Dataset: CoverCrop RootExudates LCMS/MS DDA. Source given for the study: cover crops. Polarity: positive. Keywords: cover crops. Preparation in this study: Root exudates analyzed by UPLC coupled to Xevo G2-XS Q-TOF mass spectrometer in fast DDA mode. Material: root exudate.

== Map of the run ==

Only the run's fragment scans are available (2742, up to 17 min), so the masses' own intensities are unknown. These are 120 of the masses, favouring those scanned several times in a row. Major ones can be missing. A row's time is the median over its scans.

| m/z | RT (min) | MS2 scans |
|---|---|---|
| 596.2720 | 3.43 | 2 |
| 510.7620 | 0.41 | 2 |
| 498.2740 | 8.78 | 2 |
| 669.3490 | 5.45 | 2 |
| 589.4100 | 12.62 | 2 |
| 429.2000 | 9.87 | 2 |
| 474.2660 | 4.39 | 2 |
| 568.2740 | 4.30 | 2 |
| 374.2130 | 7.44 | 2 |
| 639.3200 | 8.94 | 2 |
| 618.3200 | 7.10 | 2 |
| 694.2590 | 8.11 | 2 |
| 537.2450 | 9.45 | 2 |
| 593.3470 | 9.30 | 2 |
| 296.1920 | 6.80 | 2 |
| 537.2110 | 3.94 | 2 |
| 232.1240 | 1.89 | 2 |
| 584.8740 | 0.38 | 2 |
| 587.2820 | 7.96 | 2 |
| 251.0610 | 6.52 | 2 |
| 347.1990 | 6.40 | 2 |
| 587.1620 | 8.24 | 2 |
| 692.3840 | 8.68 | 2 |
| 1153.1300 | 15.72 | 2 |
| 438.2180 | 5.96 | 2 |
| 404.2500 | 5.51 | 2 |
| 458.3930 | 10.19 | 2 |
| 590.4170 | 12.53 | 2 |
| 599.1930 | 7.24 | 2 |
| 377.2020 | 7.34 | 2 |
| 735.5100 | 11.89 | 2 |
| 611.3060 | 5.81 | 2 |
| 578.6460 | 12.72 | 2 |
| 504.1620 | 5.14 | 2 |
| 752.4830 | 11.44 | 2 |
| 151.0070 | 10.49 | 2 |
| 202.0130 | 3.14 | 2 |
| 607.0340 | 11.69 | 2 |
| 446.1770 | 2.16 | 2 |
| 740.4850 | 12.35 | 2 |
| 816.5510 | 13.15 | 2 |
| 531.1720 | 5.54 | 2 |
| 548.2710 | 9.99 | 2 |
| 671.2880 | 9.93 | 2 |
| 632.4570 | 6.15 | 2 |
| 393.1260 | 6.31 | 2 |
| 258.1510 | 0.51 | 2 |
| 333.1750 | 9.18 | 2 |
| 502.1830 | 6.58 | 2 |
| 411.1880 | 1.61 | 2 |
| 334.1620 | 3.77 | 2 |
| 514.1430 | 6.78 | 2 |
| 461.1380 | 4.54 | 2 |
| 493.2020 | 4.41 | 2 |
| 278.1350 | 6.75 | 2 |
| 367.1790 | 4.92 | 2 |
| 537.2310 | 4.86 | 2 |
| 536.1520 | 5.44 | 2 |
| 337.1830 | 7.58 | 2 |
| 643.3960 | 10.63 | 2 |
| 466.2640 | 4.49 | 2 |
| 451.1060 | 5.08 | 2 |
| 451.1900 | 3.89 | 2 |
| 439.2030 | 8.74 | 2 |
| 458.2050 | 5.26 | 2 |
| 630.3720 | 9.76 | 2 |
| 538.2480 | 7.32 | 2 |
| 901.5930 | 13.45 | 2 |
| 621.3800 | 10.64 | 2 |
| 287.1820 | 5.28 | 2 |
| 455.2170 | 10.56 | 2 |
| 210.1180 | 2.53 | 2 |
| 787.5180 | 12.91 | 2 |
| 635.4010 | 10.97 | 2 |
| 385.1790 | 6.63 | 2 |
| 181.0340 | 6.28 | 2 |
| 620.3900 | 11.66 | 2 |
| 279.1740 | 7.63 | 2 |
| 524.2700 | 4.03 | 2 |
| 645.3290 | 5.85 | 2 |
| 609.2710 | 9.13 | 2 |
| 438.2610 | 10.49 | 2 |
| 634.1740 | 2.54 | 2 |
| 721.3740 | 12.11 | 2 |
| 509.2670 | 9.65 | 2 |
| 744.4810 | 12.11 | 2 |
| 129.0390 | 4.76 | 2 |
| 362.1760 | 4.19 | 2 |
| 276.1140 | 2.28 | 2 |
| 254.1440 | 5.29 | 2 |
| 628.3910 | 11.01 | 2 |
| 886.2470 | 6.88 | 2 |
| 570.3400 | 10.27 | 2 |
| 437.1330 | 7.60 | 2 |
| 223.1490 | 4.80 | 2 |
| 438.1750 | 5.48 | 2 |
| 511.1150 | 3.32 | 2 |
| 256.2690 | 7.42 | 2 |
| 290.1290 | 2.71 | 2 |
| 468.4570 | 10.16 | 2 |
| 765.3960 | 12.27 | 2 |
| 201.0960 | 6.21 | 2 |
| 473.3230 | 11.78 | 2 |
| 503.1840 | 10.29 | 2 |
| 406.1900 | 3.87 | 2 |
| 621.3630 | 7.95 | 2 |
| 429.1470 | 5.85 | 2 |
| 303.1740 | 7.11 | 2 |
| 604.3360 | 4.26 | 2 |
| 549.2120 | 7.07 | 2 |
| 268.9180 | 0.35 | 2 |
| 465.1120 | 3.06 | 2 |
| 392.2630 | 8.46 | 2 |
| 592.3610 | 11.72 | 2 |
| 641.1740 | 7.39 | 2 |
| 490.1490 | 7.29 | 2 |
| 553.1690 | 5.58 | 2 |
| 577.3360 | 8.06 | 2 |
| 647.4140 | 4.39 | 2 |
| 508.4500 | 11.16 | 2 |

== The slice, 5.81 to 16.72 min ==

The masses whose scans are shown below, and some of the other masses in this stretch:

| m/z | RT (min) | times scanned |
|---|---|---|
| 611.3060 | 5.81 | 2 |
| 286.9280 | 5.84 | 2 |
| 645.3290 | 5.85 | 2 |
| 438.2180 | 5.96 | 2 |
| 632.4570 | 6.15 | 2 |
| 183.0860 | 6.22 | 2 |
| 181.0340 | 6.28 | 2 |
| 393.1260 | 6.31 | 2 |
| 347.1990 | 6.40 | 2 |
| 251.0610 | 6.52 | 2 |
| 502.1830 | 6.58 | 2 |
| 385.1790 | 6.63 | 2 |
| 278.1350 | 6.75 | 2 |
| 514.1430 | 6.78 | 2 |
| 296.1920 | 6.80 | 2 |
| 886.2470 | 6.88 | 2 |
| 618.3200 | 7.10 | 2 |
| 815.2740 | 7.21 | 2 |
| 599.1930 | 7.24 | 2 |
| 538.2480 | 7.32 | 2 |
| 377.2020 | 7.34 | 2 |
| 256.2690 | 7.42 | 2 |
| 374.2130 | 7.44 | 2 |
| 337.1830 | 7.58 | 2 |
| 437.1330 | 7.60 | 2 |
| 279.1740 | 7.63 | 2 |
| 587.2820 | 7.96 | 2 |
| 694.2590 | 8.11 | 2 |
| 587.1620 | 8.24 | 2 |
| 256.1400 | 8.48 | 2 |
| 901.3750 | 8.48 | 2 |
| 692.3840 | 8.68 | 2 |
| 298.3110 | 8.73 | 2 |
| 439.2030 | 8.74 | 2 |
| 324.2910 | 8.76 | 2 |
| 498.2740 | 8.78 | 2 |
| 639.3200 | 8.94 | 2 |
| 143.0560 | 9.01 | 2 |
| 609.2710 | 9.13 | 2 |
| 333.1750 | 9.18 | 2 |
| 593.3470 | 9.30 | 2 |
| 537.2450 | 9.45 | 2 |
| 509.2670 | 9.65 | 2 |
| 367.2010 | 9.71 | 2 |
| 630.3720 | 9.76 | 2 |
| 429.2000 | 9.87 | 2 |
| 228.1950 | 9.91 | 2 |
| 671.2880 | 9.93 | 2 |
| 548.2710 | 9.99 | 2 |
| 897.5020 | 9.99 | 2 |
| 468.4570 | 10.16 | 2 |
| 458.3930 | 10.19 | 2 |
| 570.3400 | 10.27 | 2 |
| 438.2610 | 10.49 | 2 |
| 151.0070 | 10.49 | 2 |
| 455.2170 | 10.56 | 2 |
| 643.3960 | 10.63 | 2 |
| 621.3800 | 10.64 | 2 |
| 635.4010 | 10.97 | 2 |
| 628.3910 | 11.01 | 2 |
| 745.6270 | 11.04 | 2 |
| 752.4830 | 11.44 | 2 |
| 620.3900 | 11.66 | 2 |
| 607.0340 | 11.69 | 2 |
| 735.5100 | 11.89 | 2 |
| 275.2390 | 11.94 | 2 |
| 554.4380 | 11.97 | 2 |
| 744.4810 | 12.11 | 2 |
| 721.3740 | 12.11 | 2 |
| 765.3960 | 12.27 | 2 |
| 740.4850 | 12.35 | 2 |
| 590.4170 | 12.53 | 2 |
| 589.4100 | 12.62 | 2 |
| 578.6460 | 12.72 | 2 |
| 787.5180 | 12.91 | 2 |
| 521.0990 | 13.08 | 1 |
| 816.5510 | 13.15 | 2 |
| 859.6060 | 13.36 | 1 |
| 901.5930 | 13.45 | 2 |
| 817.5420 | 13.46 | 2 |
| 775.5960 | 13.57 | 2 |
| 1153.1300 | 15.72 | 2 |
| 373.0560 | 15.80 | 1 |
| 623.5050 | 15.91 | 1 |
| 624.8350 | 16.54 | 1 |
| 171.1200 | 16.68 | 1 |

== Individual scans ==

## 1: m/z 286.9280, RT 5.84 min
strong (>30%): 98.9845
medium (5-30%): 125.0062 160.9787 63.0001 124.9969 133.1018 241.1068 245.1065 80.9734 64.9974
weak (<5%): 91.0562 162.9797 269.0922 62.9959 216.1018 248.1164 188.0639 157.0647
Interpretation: Likely inorganic or metal-containing ion. This scan alone may not settle the call.

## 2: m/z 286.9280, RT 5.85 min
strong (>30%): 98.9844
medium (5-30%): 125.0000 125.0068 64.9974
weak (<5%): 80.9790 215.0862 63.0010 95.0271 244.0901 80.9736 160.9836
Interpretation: Likely inorganic or metal-containing ion.

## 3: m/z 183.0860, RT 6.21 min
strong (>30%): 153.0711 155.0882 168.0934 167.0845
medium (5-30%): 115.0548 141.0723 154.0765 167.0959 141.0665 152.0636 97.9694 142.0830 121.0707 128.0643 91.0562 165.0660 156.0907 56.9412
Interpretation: Ion formula probably C6H15O6+. Some main peaks are unassigned, so the spectrum may be mixed.

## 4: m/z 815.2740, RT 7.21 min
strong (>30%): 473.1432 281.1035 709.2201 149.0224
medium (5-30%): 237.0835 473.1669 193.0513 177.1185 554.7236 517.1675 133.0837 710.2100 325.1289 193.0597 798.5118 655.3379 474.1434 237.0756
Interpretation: Likely formula C40H46O18 ([M+H]+, ion C40H47O18+). This scan alone may not settle the call.
Structure candidates for C40H46O18 [M+H]+, most likely first:
O=C(OCCOCCO)c1ccc(C(=O)OCCOCCOC(=O)c2ccc(C(=O)OCCOCCOC(=O)c3ccc(C(=O)OCCOCCO)cc3)cc2)cc1 (0.13)
O=C(OCCOCCO)c1ccccc1C(=O)OCCOCCOC(=O)c1ccccc1C(=O)OCCOCCOC(=O)c1ccccc1C(=O)OCCOCCO (in silico) (0.03)
not listed (0.84)
Peaks:
149.0224: C8H5O3+
193.0513: C10H9O4+
237.0756: C12H13O5+
281.1035: C14H17O6+
325.1289: C16H21O7+
473.1432: C24H25O10+
473.1669: C21H29O12+
517.1675: C26H29O11+

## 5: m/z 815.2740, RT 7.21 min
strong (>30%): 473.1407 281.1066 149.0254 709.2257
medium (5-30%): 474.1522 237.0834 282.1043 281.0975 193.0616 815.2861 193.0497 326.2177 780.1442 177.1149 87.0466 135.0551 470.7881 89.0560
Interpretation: Ion formula probably C40H47O18+. This scan alone may not settle the call.

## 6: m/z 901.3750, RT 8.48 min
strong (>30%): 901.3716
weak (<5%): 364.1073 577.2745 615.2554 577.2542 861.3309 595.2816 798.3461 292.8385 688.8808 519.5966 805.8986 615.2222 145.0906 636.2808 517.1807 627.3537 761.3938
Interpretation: Likely formula C40H62O21 ([M+Na]+, ion C40H62NaO21+). Another ion of the same compound would help confirm this.
Peaks:
517.1807: C19H33O16+
577.2542: C26H41O14+
577.2745: C23H45O16+
595.2816: C23H47O17+
615.2222: C26H40NaO15+
615.2554: C25H43O17+
901.3716: C40H62NaO21+ (precursor)

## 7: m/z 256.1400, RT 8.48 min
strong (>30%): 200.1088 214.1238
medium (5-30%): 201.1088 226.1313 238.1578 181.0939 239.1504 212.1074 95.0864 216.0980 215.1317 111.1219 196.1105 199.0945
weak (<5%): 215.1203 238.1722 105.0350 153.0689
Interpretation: Likely calcium adduct ion: CaC12H26NS+.

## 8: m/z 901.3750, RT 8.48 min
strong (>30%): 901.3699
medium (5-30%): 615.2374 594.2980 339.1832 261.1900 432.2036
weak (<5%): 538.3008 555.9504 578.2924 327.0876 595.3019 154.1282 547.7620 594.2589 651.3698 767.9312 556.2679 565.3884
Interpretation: Likely formula C40H62O21 ([M+Na]+, ion C40H62NaO21+). Another ion of the same compound would help confirm this.
Peaks:
339.1832: C18H27O6+
901.3699: C40H62NaO21+ (precursor)

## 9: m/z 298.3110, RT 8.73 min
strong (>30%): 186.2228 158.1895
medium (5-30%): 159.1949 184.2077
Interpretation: Ion formula probably C19H40NO+. This scan alone may not settle the call.
Peaks:
158.1895: C10H24N+ loss of C9H16O
184.2077: C12H26N+ loss of C7H14O
186.2228: C12H28N+ loss of C7H12O

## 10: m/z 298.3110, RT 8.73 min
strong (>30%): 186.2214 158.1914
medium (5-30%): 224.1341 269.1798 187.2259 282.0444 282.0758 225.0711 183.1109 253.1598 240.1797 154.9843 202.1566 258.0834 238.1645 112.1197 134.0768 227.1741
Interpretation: Ion formula probably C19H40NO+.
Peaks:
158.1914: C10H24N+ loss of C9H16O
186.2214: C12H28N+ loss of C7H12O

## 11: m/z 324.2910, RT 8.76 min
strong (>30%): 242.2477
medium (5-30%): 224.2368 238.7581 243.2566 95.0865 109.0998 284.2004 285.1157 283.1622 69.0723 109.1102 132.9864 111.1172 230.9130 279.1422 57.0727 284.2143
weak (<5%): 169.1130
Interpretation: Ion formula probably C20H38NO2+.
Peaks:
95.0865: C7H11+
109.0998: C8H13+
111.1172: C8H15+
224.2368: C15H30N+ loss of C5H8O2
242.2477: C15H32NO+ loss of C5H6O

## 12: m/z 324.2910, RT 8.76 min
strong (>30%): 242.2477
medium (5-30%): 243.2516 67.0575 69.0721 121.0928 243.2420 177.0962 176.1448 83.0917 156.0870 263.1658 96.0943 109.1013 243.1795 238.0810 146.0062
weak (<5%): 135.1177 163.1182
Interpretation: Ion formula probably C20H38NO2+.
Peaks:
109.1013: C8H13+
135.1177: C10H15+ loss of C10H23NO2
176.1448: C12H18N+
242.2477: C15H32NO+ loss of C5H6O

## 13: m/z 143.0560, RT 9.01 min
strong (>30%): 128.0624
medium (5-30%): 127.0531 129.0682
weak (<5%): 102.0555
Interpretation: Ion formula probably C4H7N4O2+. Some main peaks are unassigned, so the spectrum may be mixed.

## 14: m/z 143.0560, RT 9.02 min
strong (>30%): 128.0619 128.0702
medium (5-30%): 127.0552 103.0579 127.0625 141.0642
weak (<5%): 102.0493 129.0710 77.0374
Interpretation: Ion formula probably C4H7N4O2+. This scan alone may not settle the call. Some main peaks are unassigned, so the spectrum may be mixed.

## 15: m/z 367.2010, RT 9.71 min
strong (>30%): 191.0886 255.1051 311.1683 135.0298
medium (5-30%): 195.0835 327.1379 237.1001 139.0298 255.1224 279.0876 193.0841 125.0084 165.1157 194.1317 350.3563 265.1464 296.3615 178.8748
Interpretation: Ion formula probably C22H27N2O3+. Some main peaks are unassigned, so the spectrum may be mixed.

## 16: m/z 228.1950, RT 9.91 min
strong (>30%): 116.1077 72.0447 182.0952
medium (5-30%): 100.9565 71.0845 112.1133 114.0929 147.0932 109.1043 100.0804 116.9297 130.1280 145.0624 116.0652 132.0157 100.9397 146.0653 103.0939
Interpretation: Ion formula probably C13H26NO2+.

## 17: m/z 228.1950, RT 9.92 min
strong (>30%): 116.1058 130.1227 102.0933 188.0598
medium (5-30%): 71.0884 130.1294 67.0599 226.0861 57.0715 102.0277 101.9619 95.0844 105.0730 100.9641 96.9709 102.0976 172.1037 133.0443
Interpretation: Ion formula probably C13H26NO2+.

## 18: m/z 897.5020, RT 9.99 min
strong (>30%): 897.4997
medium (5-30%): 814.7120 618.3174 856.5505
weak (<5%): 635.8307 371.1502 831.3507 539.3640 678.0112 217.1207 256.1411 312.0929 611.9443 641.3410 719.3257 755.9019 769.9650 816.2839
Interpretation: Ion formula probably C48H74NaO14+. Another ion of the same compound would help confirm this.

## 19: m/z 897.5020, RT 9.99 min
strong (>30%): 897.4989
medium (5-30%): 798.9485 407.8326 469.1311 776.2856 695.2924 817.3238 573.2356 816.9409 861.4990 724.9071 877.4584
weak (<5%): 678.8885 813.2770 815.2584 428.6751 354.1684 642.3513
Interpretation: Ion formula probably C48H74NaO14+. Another ion of the same compound would help confirm this.

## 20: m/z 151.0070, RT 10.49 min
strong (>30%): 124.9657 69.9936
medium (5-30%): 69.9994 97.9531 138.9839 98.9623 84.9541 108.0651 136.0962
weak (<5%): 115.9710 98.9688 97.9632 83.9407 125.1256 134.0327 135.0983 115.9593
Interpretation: Likely inorganic or metal-containing ion.

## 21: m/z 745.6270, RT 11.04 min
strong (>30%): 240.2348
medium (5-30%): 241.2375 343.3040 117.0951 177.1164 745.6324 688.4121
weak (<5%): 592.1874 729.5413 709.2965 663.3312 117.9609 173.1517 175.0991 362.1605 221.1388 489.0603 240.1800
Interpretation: Ion formula probably C42H85N2O8+. Some main peaks are unassigned, so the spectrum may be mixed.

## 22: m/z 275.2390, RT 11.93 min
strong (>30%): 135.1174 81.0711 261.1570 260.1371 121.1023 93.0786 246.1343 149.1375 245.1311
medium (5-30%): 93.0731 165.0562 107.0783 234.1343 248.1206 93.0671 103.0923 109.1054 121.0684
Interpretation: Ion formula probably C19H31O+.

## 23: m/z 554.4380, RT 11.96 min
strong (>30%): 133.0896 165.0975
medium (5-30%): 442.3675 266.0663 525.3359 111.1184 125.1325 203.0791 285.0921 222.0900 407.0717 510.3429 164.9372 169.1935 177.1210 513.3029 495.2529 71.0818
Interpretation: Ion formula probably C32H60NO6+. This scan alone may not settle the call.

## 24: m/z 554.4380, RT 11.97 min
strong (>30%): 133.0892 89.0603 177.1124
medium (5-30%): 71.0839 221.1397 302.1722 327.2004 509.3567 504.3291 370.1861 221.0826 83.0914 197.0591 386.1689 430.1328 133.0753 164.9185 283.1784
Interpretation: Ion formula probably C32H60NO6+. This scan alone may not settle the call.

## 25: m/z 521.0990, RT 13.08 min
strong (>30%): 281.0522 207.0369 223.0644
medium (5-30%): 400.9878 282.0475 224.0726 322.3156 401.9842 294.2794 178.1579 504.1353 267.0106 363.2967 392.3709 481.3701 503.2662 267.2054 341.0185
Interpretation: Likely siloxane background ion.

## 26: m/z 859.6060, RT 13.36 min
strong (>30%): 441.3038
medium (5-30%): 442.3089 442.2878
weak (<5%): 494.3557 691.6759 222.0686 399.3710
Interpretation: Ion formula C52H84NaO8+; adduct and structure open. This scan alone may not settle the call.
Peaks:
441.3038: C28H41O4+

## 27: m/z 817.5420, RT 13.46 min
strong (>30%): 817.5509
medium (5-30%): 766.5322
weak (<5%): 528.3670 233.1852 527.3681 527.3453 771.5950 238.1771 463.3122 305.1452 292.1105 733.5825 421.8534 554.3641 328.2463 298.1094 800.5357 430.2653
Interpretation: Ion formula probably C42H82KO12+. Another ion of the same compound would help confirm this.

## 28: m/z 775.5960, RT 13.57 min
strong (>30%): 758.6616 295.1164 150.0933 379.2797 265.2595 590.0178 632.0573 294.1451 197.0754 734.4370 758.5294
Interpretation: Ion formula probably C42H84N2O8P+.

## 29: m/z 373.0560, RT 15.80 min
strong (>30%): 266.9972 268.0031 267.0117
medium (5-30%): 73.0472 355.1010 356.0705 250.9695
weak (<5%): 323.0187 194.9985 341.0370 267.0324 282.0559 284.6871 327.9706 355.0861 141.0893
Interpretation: Likely siloxane background ion. This scan alone may not settle the call.

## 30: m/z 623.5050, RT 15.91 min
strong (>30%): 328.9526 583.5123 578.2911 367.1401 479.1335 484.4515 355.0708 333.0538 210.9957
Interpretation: Ion formula probably C41H67O4+.

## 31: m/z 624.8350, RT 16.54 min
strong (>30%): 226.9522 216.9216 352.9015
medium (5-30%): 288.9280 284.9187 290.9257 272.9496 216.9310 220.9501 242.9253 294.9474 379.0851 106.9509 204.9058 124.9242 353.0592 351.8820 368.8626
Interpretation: Likely inorganic or metal-containing ion.

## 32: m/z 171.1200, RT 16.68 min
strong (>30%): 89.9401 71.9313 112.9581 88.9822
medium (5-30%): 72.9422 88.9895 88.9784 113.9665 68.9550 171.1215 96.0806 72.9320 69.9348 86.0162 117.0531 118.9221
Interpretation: Likely inorganic or metal-containing ion.

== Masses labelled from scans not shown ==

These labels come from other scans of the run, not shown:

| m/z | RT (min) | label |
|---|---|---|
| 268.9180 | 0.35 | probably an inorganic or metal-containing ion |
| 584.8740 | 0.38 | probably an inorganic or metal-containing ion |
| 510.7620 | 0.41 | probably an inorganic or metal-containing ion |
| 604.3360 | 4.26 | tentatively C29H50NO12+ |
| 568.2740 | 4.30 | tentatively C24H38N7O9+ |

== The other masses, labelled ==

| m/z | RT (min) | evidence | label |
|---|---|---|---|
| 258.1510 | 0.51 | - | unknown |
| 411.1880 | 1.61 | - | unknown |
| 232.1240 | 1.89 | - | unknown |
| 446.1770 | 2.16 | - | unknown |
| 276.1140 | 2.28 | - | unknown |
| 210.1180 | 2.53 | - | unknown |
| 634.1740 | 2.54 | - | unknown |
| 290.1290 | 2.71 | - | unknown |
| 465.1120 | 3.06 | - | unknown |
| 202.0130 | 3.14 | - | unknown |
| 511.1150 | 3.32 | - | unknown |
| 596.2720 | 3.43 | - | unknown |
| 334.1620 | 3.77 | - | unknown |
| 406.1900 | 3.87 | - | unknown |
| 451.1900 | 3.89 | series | likely an ethoxylated polymer, one of a series with steps of C2H4O |
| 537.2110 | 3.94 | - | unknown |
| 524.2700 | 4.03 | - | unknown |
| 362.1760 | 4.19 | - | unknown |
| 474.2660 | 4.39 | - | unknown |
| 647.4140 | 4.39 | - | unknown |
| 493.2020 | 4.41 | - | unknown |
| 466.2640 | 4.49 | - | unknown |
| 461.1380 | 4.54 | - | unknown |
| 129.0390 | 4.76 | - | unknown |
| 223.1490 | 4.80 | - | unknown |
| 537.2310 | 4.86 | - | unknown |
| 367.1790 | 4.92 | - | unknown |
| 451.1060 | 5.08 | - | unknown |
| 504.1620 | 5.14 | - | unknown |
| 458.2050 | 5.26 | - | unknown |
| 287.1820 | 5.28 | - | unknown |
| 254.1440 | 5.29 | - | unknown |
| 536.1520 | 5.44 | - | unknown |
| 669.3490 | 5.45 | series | likely an ethoxylated polymer, one of a series with steps of C2H4O |
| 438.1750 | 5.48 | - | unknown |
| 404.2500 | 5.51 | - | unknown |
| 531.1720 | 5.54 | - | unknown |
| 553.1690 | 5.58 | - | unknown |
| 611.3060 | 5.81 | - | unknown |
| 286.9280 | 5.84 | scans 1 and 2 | probably an inorganic or metal-containing ion |
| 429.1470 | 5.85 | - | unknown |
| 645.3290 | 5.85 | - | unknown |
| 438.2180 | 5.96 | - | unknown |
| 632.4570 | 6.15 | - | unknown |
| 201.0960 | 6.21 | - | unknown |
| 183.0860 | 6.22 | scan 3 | tentatively C6H15O6+ (the spectrum may be mixed) |
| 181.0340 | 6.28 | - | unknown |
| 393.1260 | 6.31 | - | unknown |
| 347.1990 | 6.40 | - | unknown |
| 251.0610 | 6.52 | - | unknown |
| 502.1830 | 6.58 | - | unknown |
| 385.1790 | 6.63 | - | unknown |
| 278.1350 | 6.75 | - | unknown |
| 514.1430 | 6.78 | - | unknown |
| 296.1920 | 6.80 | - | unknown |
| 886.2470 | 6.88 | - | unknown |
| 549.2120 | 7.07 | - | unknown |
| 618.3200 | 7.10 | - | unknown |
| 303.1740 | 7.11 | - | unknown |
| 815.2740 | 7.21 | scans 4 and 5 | probably C40H46O18 [M+H]+ |
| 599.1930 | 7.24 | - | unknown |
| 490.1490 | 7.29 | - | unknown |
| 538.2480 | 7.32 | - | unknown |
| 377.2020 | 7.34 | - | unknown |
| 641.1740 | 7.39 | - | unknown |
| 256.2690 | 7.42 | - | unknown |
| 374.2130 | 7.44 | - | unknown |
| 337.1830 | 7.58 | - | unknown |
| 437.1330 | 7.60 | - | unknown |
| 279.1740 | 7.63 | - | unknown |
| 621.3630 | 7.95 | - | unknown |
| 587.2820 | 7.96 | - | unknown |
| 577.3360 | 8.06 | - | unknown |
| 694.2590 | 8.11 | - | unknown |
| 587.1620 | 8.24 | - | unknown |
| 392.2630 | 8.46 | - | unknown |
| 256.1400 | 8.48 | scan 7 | probably a calcium adduct ion |
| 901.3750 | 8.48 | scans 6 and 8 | probably C40H62O21 [M+Na]+ |
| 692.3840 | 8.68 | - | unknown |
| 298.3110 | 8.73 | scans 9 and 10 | tentatively C19H40NO+ |
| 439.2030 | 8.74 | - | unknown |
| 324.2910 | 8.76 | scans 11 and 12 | tentatively C20H38NO2+ |
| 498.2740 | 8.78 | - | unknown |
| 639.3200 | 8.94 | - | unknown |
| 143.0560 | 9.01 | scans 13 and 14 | tentatively C4H7N4O2+ (the spectrum may be mixed) |
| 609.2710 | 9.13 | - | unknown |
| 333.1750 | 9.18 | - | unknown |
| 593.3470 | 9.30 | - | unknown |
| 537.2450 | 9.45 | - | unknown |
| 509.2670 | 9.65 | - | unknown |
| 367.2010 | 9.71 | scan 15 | tentatively C22H27N2O3+ (the spectrum may be mixed) |
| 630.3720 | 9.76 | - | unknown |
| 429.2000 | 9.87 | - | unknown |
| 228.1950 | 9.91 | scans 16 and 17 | tentatively C13H26NO2+ |
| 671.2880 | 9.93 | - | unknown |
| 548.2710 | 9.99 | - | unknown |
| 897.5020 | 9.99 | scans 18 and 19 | tentatively C48H74NaO14+ |
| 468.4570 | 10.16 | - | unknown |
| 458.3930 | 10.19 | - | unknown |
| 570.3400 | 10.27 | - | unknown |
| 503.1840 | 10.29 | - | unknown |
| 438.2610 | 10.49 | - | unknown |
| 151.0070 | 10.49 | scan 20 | probably an inorganic or metal-containing ion |
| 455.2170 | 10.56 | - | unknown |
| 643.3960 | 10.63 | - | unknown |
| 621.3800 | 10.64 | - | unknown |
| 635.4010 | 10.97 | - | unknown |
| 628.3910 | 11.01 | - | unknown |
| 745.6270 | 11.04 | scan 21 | tentatively C42H85N2O8+ (the spectrum may be mixed) |
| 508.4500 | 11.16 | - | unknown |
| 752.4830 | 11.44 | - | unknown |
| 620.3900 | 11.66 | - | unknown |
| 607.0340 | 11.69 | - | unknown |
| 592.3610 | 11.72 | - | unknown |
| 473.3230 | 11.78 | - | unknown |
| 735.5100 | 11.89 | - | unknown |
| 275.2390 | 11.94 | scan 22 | tentatively C19H31O+ |
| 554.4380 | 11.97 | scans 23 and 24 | tentatively C32H60NO6+ |
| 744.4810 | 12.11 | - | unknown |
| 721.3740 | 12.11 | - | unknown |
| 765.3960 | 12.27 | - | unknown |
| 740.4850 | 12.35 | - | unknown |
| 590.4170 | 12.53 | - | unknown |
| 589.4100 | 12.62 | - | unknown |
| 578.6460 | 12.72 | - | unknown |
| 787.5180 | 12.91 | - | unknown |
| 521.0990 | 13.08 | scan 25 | probably a siloxane background ion |
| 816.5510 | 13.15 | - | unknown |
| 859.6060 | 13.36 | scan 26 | probably C52H84NaO8+ |
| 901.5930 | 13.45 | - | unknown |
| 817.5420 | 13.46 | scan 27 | tentatively C42H82KO12+, in a PEG-type series, so probably a contaminant |
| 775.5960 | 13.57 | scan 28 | tentatively C42H84N2O8P+ |
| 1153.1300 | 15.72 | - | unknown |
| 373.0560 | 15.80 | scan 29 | probably a siloxane background ion |
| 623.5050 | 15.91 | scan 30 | tentatively C41H67O4+ |
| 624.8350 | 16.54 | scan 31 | probably an inorganic or metal-containing ion |
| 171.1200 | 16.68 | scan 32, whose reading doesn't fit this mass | unknown |